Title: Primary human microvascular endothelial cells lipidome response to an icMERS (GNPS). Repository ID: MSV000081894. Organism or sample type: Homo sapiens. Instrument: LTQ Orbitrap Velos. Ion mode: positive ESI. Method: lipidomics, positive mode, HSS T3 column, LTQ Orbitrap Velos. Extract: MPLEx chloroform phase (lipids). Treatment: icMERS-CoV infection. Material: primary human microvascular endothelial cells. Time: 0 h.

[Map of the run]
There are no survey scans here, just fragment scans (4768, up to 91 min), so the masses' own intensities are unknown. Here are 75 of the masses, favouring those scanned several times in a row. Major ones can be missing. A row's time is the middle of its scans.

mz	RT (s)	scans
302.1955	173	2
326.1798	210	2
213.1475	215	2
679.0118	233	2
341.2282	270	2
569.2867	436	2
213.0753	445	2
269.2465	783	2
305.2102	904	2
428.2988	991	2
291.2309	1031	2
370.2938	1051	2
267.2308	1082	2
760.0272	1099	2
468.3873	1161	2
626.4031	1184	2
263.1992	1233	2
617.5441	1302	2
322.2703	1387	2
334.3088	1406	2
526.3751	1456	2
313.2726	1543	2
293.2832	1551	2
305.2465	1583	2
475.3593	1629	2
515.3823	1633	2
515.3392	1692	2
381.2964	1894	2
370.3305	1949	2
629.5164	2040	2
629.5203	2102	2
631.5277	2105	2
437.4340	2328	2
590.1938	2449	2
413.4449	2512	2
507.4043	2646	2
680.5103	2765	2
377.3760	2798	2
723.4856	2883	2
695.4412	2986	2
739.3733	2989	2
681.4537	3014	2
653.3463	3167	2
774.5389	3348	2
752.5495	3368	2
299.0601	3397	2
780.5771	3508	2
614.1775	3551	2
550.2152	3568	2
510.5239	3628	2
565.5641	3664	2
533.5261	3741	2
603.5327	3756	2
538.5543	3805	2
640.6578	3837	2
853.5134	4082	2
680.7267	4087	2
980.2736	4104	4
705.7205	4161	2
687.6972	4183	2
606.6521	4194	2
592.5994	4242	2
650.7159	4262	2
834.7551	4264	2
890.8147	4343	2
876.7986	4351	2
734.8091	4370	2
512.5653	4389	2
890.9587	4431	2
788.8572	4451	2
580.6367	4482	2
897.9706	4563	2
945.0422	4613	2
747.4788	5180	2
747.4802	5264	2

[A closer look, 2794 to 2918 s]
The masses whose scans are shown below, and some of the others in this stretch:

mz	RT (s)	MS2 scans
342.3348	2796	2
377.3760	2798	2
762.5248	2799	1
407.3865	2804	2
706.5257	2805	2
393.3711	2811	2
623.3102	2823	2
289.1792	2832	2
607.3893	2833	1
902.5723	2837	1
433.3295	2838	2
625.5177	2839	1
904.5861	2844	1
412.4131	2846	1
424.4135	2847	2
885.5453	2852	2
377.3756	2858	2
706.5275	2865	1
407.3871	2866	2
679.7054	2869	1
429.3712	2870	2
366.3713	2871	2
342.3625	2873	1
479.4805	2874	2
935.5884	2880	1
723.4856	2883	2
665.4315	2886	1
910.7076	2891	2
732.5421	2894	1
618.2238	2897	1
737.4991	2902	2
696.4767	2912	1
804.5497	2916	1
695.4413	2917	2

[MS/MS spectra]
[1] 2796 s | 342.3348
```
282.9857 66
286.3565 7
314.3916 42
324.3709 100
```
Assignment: Ion formula probably C21H44NO2+.

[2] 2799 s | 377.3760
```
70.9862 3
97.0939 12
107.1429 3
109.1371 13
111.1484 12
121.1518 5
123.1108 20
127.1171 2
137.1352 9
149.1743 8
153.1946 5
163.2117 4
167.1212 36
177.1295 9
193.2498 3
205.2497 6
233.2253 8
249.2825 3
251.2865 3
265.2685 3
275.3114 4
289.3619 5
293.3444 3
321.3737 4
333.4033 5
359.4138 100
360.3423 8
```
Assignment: Ion formula probably C26H49O+. This scan alone may not settle the call.

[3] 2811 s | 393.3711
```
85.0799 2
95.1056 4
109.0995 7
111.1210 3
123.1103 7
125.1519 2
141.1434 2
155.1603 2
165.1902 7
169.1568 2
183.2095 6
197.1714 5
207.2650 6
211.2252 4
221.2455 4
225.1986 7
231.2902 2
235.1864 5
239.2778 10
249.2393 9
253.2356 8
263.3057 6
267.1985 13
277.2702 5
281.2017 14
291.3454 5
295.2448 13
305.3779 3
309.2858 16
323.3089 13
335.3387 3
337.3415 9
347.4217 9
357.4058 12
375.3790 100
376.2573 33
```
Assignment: Ion formula probably C26H49O2+. This scan alone may not settle the call. Much of the strong signal is not assigned to this ion.

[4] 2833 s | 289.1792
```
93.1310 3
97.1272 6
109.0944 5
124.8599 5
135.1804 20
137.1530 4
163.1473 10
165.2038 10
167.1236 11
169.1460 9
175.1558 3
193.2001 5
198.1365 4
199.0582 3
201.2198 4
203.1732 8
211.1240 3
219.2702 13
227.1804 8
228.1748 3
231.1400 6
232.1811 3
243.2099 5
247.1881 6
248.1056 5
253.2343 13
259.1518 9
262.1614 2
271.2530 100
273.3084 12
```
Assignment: Ion formula probably C18H25O3+. This scan alone may not settle the call. Much of the strong signal is not assigned to this ion.

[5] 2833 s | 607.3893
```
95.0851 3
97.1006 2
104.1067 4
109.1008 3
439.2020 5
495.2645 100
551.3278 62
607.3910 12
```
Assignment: C38H56O4P+; most likely C38H55O4P as [M+H]+. No structure assigned.
Peak formulas, by exact mass:
- 439.2020 = C26H32O4P+
- 495.2645 = C30H40O4P+
- 551.3278 = C34H48O4P+
- 607.3910 = C38H56O4P+ (precursor)
Possible structures for C38H55O4P [M+H]+ (probability):
- CC(C)(C)c1ccc(OP(=O)(Oc2ccc(C(C)(C)C)cc2C(C)(C)C)Oc2ccc(C(C)(C)C)cc2C(C)(C)C)cc1 (in silico), p=0.15
- (2-tert-butylphenyl) bis(2,4-ditert-butylphenyl) phosphate, CC(C)(C)c1ccc(OP(=O)(Oc2ccccc2C(C)(C)C)Oc2ccc(C(C)(C)C)cc2C(C)(C)C)c(C(C)(C)C)c1, p=0.06
- something else, p=0.79

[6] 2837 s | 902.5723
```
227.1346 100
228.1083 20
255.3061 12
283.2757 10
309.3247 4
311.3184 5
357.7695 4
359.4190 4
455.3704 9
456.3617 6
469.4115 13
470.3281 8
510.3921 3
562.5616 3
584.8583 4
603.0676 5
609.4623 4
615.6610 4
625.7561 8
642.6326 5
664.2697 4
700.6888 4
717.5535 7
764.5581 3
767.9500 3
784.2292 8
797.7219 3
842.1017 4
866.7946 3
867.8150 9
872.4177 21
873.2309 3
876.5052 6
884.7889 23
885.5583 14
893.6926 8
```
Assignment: Ion formula probably C47H85NO13P+. Another ion of the same compound would help confirm this. Much of the strong signal is not assigned to this ion.

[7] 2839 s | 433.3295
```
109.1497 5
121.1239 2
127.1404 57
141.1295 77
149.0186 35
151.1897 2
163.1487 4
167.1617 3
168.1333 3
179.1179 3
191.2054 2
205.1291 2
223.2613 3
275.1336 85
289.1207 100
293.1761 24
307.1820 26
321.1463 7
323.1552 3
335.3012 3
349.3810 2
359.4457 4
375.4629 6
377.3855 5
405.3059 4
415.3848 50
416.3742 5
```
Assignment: Composition C27H45O4+; not identified further. This scan alone may not settle the call. Much of the strong signal is not assigned to this ion.

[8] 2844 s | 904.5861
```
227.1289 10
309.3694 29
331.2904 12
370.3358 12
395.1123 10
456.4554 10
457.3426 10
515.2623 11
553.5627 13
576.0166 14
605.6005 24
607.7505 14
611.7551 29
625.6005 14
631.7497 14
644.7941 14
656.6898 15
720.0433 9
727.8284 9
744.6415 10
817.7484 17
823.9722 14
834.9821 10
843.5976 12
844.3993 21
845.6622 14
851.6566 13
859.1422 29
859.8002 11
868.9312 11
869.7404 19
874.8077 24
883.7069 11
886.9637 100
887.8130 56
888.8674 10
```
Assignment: Ion formula probably C47H87NO13P+. Another ion of the same compound would help confirm this. Much of the strong signal is not assigned to this ion.

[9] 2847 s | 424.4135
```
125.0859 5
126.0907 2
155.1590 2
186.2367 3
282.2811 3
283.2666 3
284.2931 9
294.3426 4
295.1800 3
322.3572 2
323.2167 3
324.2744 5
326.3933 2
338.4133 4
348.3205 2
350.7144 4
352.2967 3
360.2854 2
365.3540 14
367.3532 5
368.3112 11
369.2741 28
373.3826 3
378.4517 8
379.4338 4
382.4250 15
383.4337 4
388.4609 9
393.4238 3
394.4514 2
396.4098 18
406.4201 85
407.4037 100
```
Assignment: Ion formula probably C27H54NO2+. This scan alone may not settle the call. Much of the strong signal is not assigned to this ion.

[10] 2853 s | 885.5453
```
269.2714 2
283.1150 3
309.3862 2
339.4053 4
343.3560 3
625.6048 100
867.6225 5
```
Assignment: Ion formula probably C47H82O13P+. This scan alone may not settle the call. Much of the strong signal is not assigned to this ion.

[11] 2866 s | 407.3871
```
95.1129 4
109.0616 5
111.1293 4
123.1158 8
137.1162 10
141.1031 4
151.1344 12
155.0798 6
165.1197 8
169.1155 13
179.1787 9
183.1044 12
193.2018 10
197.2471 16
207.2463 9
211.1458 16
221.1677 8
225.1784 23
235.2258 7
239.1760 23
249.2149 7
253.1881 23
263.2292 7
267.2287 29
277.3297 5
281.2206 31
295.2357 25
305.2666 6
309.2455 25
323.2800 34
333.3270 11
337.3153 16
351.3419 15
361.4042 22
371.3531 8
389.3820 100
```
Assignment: Ion formula probably C27H51O2+. This scan alone may not settle the call. Much of the strong signal is not assigned to this ion.

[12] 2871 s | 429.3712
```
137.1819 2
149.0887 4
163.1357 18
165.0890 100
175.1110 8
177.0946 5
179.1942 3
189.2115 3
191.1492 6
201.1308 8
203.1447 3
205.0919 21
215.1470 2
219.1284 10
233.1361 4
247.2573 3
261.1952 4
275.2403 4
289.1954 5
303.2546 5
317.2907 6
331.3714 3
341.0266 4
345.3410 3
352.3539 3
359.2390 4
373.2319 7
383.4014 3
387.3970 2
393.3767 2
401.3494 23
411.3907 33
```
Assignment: Composition C29H49O2+; not identified further. This scan alone may not settle the call.

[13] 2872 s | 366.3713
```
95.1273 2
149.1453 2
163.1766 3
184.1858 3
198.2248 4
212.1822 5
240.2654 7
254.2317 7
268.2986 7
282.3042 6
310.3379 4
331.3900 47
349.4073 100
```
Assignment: Composition C24H48NO+; not identified further. This scan alone may not settle the call. Much of the strong signal is not assigned to this ion.

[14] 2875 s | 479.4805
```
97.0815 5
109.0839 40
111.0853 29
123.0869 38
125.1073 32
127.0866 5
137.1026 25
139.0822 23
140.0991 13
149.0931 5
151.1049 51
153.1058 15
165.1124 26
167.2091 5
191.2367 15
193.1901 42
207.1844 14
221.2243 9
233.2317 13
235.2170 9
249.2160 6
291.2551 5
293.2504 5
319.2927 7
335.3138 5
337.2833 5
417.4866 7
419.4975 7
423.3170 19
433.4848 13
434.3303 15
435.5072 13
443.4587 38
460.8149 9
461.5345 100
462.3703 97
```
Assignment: Ion formula probably C32H63O2+. This scan alone may not settle the call. Much of the strong signal is not assigned to this ion.

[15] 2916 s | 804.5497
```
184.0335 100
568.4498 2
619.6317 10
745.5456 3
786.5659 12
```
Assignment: Ion formula probably C46H79NO8P+. This scan alone may not settle the call.

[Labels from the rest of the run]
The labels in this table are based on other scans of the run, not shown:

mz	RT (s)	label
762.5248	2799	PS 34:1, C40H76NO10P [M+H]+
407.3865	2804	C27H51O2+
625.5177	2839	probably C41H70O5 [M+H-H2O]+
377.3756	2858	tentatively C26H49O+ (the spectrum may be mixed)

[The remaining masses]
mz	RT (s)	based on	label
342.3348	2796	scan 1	tentatively C21H44NO2+
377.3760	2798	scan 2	tentatively C26H49O+
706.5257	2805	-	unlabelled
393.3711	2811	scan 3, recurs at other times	tentatively C26H49O2+ (the spectrum may be mixed) (perhaps background, or a peak's tail)
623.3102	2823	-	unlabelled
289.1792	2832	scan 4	tentatively C18H25O3+ (the spectrum may be mixed)
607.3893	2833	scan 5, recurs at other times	probably C38H55O4P [M+H]+ (perhaps background, or a peak's tail)
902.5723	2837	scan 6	tentatively C47H85NO13P+ (the spectrum may be mixed)
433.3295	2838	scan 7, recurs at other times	probably C27H45O4+ (the spectrum may be mixed) (perhaps background, or a peak's tail)
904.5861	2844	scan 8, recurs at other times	tentatively C47H87NO13P+ (the spectrum may be mixed) (perhaps background, or a peak's tail)
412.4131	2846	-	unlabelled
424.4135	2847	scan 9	tentatively C27H54NO2+ (the spectrum may be mixed)
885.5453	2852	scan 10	tentatively C47H82O13P+ (the spectrum may be mixed)
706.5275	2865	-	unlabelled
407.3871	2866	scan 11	tentatively C27H51O2+ (the spectrum may be mixed)
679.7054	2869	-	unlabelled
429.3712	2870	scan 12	probably C29H49O2+
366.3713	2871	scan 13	probably C24H48NO+ (the spectrum may be mixed)
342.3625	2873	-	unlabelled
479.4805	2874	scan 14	tentatively C32H63O2+ (the spectrum may be mixed)
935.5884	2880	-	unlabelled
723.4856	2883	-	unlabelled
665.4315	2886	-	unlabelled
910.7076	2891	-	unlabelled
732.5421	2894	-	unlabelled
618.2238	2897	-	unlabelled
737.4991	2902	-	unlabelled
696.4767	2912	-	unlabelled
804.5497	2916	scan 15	tentatively C46H79NO8P+
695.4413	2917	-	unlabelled